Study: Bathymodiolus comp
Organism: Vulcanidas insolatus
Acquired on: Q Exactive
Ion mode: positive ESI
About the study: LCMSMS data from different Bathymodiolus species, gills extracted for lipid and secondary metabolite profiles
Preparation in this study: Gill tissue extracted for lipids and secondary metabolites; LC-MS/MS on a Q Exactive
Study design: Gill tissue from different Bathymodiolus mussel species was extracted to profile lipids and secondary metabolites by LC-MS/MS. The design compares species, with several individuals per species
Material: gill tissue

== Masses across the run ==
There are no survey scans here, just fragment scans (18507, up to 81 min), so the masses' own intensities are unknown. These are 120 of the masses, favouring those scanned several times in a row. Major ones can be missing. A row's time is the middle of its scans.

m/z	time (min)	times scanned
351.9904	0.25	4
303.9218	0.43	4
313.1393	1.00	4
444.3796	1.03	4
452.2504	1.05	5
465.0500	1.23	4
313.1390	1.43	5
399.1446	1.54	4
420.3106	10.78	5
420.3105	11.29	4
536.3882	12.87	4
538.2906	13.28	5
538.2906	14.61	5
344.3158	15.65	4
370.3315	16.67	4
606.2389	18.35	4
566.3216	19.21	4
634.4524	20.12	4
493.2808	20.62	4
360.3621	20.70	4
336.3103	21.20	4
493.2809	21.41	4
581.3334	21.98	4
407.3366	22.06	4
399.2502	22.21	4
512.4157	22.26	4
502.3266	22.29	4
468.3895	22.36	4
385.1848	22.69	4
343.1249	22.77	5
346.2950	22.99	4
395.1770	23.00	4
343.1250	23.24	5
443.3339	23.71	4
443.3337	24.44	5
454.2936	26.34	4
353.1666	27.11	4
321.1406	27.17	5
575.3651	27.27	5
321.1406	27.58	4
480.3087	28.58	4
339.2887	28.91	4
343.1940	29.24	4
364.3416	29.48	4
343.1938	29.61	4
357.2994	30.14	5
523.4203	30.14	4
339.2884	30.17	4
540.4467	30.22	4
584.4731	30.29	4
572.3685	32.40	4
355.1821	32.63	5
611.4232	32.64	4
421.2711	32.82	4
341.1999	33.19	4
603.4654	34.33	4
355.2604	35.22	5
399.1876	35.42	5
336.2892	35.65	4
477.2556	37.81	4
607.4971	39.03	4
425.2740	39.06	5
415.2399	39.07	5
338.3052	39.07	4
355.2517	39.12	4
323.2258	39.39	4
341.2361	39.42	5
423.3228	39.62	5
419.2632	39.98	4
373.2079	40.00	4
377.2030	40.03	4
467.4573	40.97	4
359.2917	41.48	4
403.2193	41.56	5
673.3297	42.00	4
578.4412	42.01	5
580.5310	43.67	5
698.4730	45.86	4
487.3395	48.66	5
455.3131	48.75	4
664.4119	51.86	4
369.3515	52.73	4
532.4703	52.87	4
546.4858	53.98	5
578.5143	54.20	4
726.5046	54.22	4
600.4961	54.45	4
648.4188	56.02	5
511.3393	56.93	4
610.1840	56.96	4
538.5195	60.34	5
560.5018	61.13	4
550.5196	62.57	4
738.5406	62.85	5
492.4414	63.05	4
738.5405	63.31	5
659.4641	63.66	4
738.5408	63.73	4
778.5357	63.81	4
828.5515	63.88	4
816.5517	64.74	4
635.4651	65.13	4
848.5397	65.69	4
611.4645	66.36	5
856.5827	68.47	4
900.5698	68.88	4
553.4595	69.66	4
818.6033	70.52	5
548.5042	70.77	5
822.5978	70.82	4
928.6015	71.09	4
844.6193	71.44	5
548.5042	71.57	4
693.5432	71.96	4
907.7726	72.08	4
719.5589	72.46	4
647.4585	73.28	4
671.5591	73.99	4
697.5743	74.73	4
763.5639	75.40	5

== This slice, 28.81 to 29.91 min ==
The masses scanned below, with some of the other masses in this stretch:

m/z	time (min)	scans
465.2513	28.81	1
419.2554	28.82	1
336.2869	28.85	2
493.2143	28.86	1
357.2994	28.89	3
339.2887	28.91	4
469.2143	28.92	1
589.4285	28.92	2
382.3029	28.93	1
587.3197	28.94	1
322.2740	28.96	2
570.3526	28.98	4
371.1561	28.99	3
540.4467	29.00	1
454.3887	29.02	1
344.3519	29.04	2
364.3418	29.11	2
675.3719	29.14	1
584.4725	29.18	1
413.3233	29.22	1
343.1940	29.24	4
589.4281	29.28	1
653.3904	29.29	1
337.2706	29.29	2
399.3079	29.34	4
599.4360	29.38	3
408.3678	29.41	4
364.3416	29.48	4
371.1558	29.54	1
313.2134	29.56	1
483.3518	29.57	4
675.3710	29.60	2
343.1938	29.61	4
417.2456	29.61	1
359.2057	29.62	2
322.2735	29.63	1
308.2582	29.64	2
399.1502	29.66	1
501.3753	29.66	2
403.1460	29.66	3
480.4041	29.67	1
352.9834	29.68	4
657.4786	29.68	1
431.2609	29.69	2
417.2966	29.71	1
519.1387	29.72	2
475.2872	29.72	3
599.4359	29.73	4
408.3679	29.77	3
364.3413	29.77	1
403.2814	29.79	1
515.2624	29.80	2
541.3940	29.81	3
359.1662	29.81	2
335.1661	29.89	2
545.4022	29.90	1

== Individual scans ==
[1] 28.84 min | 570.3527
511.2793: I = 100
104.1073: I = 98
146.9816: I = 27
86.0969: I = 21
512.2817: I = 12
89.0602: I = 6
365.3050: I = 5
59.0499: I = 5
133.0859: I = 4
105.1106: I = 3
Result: Composition C28H54NNaO7P+; not identified further. Estimated probability 0.98. Class: Glycerophospholipids.
Peak assignments:
59.0499 C3H7O+
86.0969 C5H12N+
104.1073 C5H14NO+
146.9816 C2H5NaO4P+

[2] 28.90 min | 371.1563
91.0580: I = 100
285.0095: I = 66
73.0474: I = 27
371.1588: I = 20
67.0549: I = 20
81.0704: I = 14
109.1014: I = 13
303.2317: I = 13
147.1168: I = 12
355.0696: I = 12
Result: Fragments with one fitting formula: 147.1168 C11H15+, 109.1014 C8H13+, 81.0704 C6H9+, 67.0549 C5H7+.

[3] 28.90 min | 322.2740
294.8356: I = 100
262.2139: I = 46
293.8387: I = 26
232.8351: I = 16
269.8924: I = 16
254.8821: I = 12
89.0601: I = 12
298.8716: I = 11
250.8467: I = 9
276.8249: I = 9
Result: Ion C20H36NO2+, likely [M+NH4]+ of C20H32O2; structure open. Much of the strong signal is not assigned to this ion.

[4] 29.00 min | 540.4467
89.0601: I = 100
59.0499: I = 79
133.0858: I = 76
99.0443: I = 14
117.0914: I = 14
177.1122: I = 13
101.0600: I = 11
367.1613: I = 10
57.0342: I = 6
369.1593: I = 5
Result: [M+NH4]+ of C28H58O8; a weak lead is CCCCCCCCCCCCCCOCCOCCOCCOCCOCCOCCOCCO or something close to it. Estimated probability 0.52. Class: Organooxygen compounds.
Possible structures for C28H58O8 [M+NH4]+ (probability):
CCCCCCCCCCCCCCOCCOCCOCCOCCOCCOCCOCCO: 29%
CCCCCCCCCCCCOCC(C)OCC(C)OCCOCCOCCOCCOCCO: 17%
CCCCCCCCCCCCCOCC(C)OCCOCCOCCOCCOCCOCCO: 10%
other: 44%
Peak assignments:
57.0342 C3H5O+
59.0499 C3H7O+
99.0443 C5H7O2+
101.0600 C5H9O2+
117.0914 C6H13O2+

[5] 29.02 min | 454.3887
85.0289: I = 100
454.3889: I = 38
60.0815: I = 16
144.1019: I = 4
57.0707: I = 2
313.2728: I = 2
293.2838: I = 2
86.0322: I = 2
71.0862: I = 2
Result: Composition C27H52NO4+; not identified further. Estimated probability 1.00. Class: Fatty Acyls.
Peak assignments:
60.0815 C3H10N+
85.0289 C4H5O2+
454.3889 precursor

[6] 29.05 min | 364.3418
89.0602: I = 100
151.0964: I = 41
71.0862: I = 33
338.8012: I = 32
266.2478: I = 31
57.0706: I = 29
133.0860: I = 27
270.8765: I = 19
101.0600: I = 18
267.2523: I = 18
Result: Composition C20H46NO4+; not identified further. Estimated probability 0.99.
Peak assignments:
57.0706 C4H9+
71.0862 C5H11+
101.0600 C5H9O2+
151.0964 C6H15O4+
266.2478 C17H32NO+

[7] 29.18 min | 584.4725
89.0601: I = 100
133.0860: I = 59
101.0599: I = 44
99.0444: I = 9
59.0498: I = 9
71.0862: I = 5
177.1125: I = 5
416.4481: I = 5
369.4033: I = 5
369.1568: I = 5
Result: [M+NH4]+ of C30H62O9; a weak lead is CCCCCCCCCCCCCCOCCOCCOCCOCCOCCOCCOCCOCCO or something close to it. Estimated probability 0.52.
Possible structures for C30H62O9 [M+NH4]+ (probability):
CCCCCCCCCCCCCCOCCOCCOCCOCCOCCOCCOCCOCCO: 30%
CCCCCCCCCCCCOCC(C)OCC(C)OCCOCCOCCOCCOCCOCCO: 8%
other: 62%
Peak assignments:
59.0498 C3H7O+
71.0862 C5H11+
89.0601 C4H9O2+
99.0444 C5H7O2+
101.0599 C5H9O2+
133.0860 C6H13O3+
177.1125 C8H17O4+

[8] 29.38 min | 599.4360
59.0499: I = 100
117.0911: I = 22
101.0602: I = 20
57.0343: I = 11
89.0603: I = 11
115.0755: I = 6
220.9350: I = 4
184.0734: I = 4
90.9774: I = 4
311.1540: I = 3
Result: [M+H]+ of C30H62O11; a weak lead is CC(O)COC(C)COC(C)COC(C)COC(C)COCC(C)OCC(C)OCC(C)OCC(C)OCC(C)O or something close to it. Estimated probability 0.52. Class: Organooxygen compounds.
Peak assignments:
57.0343 C3H5O+
59.0499 C3H7O+
89.0603 C4H9O2+
101.0602 C5H9O2+
115.0755 C6H11O2+
117.0911 C6H13O2+

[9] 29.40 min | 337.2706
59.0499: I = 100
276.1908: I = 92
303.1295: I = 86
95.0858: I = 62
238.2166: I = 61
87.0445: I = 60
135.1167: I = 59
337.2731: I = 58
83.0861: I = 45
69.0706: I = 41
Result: Fragments with one fitting formula: 135.1167 C10H15+, 95.0858 C7H11+, 87.0445 C4H7O2+, 83.0861 C6H11+, 69.0706 C5H9+, 59.0499 C3H7O+.

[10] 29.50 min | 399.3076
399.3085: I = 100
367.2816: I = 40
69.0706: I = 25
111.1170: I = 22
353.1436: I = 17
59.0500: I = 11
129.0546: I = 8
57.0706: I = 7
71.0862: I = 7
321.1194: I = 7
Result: Mass differences fit CH4O to 367.2816. Fragments with one fitting formula: 129.0546 C6H9O3+, 111.1170 C8H15+, 71.0862 C5H11+, 69.0706 C5H9+, 57.0706 C4H9+.

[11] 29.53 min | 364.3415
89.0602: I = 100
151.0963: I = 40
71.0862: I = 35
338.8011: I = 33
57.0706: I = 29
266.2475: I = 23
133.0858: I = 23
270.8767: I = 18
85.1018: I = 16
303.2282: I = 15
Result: [M+NH4]+ of C20H42O4; a weak lead is 2-[2-(2-tetradecoxyethoxy)ethoxy]ethanol, CCCCCCCCCCCCCCOCCOCCOCCO or something close to it. Estimated probability 0.57.
Peak assignments:
57.0706 C4H9+
71.0862 C5H11+
85.1018 C6H13+
151.0963 C6H15O4+

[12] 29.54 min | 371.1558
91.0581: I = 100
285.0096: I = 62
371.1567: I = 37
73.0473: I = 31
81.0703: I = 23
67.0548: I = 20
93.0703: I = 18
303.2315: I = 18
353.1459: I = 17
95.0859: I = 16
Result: Mass differences fit H2O to 353.1459. Fragments with one fitting formula: 95.0859 C7H11+, 93.0703 C7H9+, 81.0703 C6H9+, 67.0548 C5H7+.

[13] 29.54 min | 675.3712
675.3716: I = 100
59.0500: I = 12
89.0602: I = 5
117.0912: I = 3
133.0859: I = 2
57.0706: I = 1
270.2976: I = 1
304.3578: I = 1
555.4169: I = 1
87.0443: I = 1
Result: Fragments with one fitting formula: 133.0859 C6H13O3+, 117.0912 C6H13O2+, 89.0602 C4H9O2+, 87.0443 C4H7O2+, 57.0706 C4H9+. Commonly read as 89.0602 (polyethylene glycol unit), though other structures fit.

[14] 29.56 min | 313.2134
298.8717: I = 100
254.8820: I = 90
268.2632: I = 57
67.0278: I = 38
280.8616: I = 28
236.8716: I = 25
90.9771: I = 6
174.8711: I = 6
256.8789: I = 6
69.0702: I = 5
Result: Composition C19H30NaO2+; not identified further. Another ion of the same compound would help confirm this. Much of the strong signal is not assigned to this ion.

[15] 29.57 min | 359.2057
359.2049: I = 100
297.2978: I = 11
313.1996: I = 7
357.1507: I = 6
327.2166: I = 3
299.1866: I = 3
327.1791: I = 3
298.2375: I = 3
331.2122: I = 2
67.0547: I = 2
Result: Mass differences fit CO to 331.2122, C2H4O2 to 299.1866. Fragments with one fitting formula: 67.0547 C5H7+.

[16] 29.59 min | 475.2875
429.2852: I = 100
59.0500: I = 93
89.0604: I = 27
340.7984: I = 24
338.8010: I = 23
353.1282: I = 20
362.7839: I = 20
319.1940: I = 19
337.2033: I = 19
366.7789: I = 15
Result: Fragments with one fitting formula: 89.0604 C4H9O2+. Commonly read as 89.0604 (polyethylene glycol unit), though other structures fit.

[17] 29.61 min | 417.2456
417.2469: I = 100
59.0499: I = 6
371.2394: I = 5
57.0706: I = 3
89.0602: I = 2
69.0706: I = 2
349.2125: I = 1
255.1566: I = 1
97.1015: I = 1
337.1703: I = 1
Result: Fragments with one fitting formula: 97.1015 C7H13+, 89.0602 C4H9O2+, 69.0706 C5H9+, 57.0706 C4H9+. Commonly read as 89.0602 (polyethylene glycol unit), though other structures fit.

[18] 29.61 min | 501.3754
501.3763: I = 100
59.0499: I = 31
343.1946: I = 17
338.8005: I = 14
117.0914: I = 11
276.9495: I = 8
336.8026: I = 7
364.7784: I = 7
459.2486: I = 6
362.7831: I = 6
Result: Tentative composition C26H54NaO7+. Another ion of the same compound would help confirm this.

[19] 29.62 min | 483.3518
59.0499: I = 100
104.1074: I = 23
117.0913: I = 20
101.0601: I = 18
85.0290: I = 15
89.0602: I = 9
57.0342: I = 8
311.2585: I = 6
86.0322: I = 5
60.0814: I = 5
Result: Ion C24H51O9+, likely [M+H]+ of C24H50O9; structure open. Estimated probability 0.85.
Peak assignments:
57.0342 C3H5O+
59.0499 C3H7O+
85.0290 C4H5O2+
89.0602 C4H9O2+
101.0601 C5H9O2+
117.0913 C6H13O2+

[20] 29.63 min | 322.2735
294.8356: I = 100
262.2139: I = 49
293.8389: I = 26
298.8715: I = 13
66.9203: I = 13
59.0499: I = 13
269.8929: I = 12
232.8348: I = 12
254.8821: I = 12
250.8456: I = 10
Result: Ion C20H36NO2+, likely [M+NH4]+ of C20H32O2; structure open. Much of the strong signal is not assigned to this ion.

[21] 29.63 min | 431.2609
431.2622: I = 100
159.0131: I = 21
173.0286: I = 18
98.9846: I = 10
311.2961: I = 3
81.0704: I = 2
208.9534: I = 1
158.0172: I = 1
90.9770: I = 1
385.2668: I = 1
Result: Fragments with one fitting formula: 81.0704 C6H9+.

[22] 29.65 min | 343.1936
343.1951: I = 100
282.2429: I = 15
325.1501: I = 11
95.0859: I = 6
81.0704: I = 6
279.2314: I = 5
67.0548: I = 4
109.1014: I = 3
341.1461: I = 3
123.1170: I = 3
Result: Fragments with one fitting formula: 123.1170 C9H15+, 109.1014 C8H13+, 95.0859 C7H11+, 81.0704 C6H9+, 67.0548 C5H7+.

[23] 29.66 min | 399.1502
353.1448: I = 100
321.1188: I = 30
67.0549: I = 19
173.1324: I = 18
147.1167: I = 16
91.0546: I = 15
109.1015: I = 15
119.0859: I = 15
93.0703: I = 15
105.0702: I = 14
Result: Mass differences fit CH2O2 to 353.1448. Fragments with one fitting formula: 119.0859 C9H11+, 109.1015 C8H13+, 105.0702 C8H9+, 93.0703 C7H9+, 91.0546 C7H7+, 67.0549 C5H7+. Commonly read as 91.0546 (benzyl or tropylium), though other structures fit.

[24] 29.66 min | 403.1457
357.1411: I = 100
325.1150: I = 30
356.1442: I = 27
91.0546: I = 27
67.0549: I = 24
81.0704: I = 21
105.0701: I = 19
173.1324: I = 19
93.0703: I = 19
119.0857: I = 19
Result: Mass differences fit CH2O2 to 357.1411. Fragments with one fitting formula: 173.1324 C13H17+, 119.0857 C9H11+, 105.0701 C8H9+, 93.0703 C7H9+, 91.0546 C7H7+, 81.0704 C6H9+, 67.0549 C5H7+. Commonly read as 91.0546 (benzyl or tropylium), though other structures fit.

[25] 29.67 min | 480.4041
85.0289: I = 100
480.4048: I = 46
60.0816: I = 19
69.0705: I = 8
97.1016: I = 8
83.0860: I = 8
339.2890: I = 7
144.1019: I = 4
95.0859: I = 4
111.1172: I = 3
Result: Composition C29H54NO4+; not identified further. Estimated probability 1.00.
Peak assignments:
60.0816 C3H10N+
69.0705 C5H9+
83.0860 C6H11+
85.0289 C4H5O2+
97.1016 C7H13+
480.4048 precursor

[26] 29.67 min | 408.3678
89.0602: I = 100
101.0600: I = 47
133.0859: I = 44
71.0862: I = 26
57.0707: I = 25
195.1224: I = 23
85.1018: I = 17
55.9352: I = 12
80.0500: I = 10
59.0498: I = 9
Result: Ion C22H50NO5+, likely [M+NH4]+ of C22H46O5; structure open. Estimated probability 0.90.
Possible structures for C22H46O5 [M+NH4]+ (probability):
2-[2-[2-(2-tetradecoxyethoxy)ethoxy]ethoxy]ethanol, CCCCCCCCCCCCCCOCCOCCOCCOCCO: 45%
other: 55%
Peak assignments:
57.0707 C4H9+
59.0498 C3H7O+
71.0862 C5H11+
85.1018 C6H13+
101.0600 C5H9O2+
195.1224 C8H19O5+

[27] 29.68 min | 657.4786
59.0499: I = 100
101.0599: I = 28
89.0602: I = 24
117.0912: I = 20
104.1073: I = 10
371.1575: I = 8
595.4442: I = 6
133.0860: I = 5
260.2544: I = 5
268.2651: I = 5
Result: [M+H]+ of C33H68O12; best candidate, uncertain: PPG (11), CC(O)COC(C)COC(C)COC(C)COC(C)COC(C)COC(C)COC(C)COC(C)COC(C)COC(C)CO. Estimated probability 0.66.
Possible structures for C33H68O12 [M+H]+ (probability):
PPG (11), CC(O)COC(C)COC(C)COC(C)COC(C)COC(C)COC(C)COC(C)COC(C)COC(C)COC(C)CO: 66%
other: 34%
Peak assignments:
59.0499 C3H7O+
89.0602 C4H9O2+
101.0599 C5H9O2+
117.0912 C6H13O2+
133.0860 C6H13O3+
595.4442 C31H63O10+ (C2H6O2 lost)

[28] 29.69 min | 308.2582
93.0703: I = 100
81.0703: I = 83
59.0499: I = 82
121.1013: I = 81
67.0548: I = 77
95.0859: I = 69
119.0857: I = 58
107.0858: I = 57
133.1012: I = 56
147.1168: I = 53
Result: Composition C19H34NO2+; not identified further. Estimated probability 1.00.
Peak assignments:
59.0499 C3H7O+
67.0548 C5H7+
81.0703 C6H9+
93.0703 C7H9+
95.0859 C7H11+
107.0858 C8H11+
119.0857 C9H11+
121.1013 C9H13+
133.1012 C10H13+
147.1168 C11H15+

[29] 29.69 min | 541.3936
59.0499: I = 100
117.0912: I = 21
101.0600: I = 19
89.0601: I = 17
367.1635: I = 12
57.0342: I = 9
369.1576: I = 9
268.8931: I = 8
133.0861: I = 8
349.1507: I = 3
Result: [M+H]+ of C27H56O10; probably PPG (9), CC(O)COC(C)COC(C)COC(C)COC(C)COC(C)COC(C)COC(C)COC(C)CO or a near isomer. Estimated probability 0.76.
Possible structures for C27H56O10 [M+H]+ (probability):
PPG (9), CC(O)COC(C)COC(C)COC(C)COC(C)COC(C)COC(C)COC(C)COC(C)CO: 49%
other: 51%
Peak assignments:
57.0342 C3H5O+
59.0499 C3H7O+
89.0601 C4H9O2+
101.0600 C5H9O2+
117.0912 C6H13O2+
133.0861 C6H13O3+

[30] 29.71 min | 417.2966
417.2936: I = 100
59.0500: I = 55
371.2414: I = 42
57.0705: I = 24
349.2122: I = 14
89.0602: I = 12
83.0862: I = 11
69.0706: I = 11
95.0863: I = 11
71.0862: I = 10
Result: Fragments with one fitting formula: 95.0863 C7H11+, 89.0602 C4H9O2+, 83.0862 C6H11+, 71.0862 C5H11+, 69.0706 C5H9+, 57.0705 C4H9+. Commonly read as 89.0602 (polyethylene glycol unit), though other structures fit.

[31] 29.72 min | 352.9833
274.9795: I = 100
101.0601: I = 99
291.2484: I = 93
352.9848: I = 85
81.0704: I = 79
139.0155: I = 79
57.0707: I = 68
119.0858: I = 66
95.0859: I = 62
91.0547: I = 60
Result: Fragments with one fitting formula: 119.0858 C9H11+, 101.0601 C5H9O2+, 95.0859 C7H11+, 91.0547 C7H7+, 81.0704 C6H9+. Commonly read as 91.0547 (benzyl or tropylium), though other structures fit.

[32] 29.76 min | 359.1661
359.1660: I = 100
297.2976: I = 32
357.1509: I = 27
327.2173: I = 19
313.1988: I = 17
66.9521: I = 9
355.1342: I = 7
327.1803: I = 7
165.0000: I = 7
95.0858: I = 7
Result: Fragments with one fitting formula: 95.0858 C7H11+.

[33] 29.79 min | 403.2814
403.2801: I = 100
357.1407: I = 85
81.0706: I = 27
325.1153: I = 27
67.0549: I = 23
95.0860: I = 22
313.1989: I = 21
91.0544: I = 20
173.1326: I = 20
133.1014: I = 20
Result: Composition C23H40NaO4+; not identified further. Another ion of the same compound would help confirm this. Estimated probability 0.96.
Peak assignments:
67.0549 C5H7+
81.0706 C6H9+
91.0544 C7H7+
95.0860 C7H11+
133.1014 C10H13+
173.1326 C13H17+
403.2801 precursor

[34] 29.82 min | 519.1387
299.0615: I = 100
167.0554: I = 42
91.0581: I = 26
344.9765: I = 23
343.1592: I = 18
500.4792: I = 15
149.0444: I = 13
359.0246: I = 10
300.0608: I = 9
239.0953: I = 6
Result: Reads as siloxane background ion. Estimated probability 0.95.

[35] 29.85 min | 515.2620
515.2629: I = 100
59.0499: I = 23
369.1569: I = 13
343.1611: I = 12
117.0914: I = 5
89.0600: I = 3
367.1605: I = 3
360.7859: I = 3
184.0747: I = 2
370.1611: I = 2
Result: Fragments with one fitting formula: 117.0914 C6H13O2+, 89.0600 C4H9O2+.

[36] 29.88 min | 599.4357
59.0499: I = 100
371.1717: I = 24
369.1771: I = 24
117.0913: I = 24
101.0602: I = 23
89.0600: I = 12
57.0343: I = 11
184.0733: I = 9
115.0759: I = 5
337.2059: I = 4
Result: [M+H]+ of C30H62O11; a weak lead is CC(O)COC(C)COC(C)COC(C)COC(C)COCC(C)OCC(C)OCC(C)OCC(C)OCC(C)O or something close to it. Estimated probability 0.52.
Peak assignments:
57.0343 C3H5O+
59.0499 C3H7O+
89.0600 C4H9O2+
101.0602 C5H9O2+
115.0759 C6H11O2+
117.0913 C6H13O2+

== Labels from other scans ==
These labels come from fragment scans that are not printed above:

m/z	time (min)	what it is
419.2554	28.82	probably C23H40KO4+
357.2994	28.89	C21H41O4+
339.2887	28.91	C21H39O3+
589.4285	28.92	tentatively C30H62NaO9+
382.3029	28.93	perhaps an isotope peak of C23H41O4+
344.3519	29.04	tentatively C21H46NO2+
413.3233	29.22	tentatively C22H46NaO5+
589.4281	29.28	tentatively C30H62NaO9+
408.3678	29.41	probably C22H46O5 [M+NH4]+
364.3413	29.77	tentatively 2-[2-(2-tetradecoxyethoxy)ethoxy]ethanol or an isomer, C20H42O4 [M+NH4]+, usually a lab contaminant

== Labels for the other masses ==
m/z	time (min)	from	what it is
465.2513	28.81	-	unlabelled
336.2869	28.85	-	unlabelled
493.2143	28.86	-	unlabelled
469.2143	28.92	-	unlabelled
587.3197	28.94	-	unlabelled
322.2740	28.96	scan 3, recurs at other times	probably C20H32O2 [M+NH4]+ (the spectrum may be mixed) (perhaps background, or a peak's tail)
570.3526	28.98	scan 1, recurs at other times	C28H54NNaO7P+ (perhaps background, or a peak's tail)
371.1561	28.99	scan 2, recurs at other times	unlabelled (perhaps background, or a peak's tail)
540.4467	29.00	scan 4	tentatively CCCCCCCCCCCCCCOCCOCCOCCOCCOCCOCCOCCO or an isomer, C28H58O8 [M+NH4]+, usually a lab contaminant
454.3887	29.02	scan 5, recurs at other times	C27H52NO4+ (perhaps background, or a peak's tail)
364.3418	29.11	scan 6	C20H46NO4+
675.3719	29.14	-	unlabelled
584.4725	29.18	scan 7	tentatively CCCCCCCCCCCCCCOCCOCCOCCOCCOCCOCCOCCOCCO or an isomer, C30H62O9 [M+NH4]+, usually a lab contaminant
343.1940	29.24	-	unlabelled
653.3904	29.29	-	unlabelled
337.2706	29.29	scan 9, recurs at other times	unlabelled (perhaps background, or a peak's tail)
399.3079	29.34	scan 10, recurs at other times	unlabelled (perhaps background, or a peak's tail)
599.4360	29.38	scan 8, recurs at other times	tentatively CC(O)COC(C)COC(C)COC(C)COC(C)COCC(C)OCC(C)OCC(C)OCC(C)OCC(C)O or an isomer, C30H62O11 [M+H]+, usually a lab contaminant (perhaps background, or a peak's tail)
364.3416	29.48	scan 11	tentatively 2-[2-(2-tetradecoxyethoxy)ethoxy]ethanol or an isomer, C20H42O4 [M+NH4]+, usually a lab contaminant
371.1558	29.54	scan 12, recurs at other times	unlabelled (perhaps background, or a peak's tail)
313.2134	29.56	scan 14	probably C19H30NaO2+ (the spectrum may be mixed)
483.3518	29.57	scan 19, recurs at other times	probably C24H50O9 [M+H]+ (perhaps background, or a peak's tail)
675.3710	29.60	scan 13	unlabelled
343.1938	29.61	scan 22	unlabelled
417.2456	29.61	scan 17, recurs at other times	unlabelled (perhaps background, or a peak's tail)
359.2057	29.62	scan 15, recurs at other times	unlabelled (perhaps background, or a peak's tail)
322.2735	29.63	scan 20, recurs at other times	probably C20H32O2 [M+NH4]+ (the spectrum may be mixed) (perhaps background, or a peak's tail)
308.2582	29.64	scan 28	C19H34NO2+
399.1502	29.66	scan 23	unlabelled
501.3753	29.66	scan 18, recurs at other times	tentatively C26H54NaO7+ (perhaps background, or a peak's tail)
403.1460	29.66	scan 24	unlabelled
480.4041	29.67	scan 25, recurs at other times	C29H54NO4+ (perhaps background, or a peak's tail)
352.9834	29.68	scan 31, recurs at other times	unlabelled (perhaps background, or a peak's tail)
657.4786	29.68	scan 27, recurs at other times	tentatively PPG (11), C33H68O12 [M+H]+, usually a lab contaminant (perhaps background, or a peak's tail)
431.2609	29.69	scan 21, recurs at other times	unlabelled (perhaps background, or a peak's tail)
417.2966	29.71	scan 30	unlabelled
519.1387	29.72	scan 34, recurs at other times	probably a siloxane background ion (perhaps background, or a peak's tail)
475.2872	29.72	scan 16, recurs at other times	unlabelled (perhaps background, or a peak's tail)
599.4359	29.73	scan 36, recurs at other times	tentatively CC(O)COC(C)COC(C)COC(C)COC(C)COCC(C)OCC(C)OCC(C)OCC(C)OCC(C)O or an isomer, C30H62O11 [M+H]+, usually a lab contaminant (perhaps background, or a peak's tail)
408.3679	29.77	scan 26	probably C22H46O5 [M+NH4]+
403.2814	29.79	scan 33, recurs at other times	probably C23H40NaO4+ (perhaps background, or a peak's tail)
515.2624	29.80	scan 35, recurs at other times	unlabelled (perhaps background, or a peak's tail)
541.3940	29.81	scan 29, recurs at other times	likely PPG (9) or an isomer, C27H56O10 [M+H]+, usually a lab contaminant (perhaps background, or a peak's tail)
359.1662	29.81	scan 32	unlabelled
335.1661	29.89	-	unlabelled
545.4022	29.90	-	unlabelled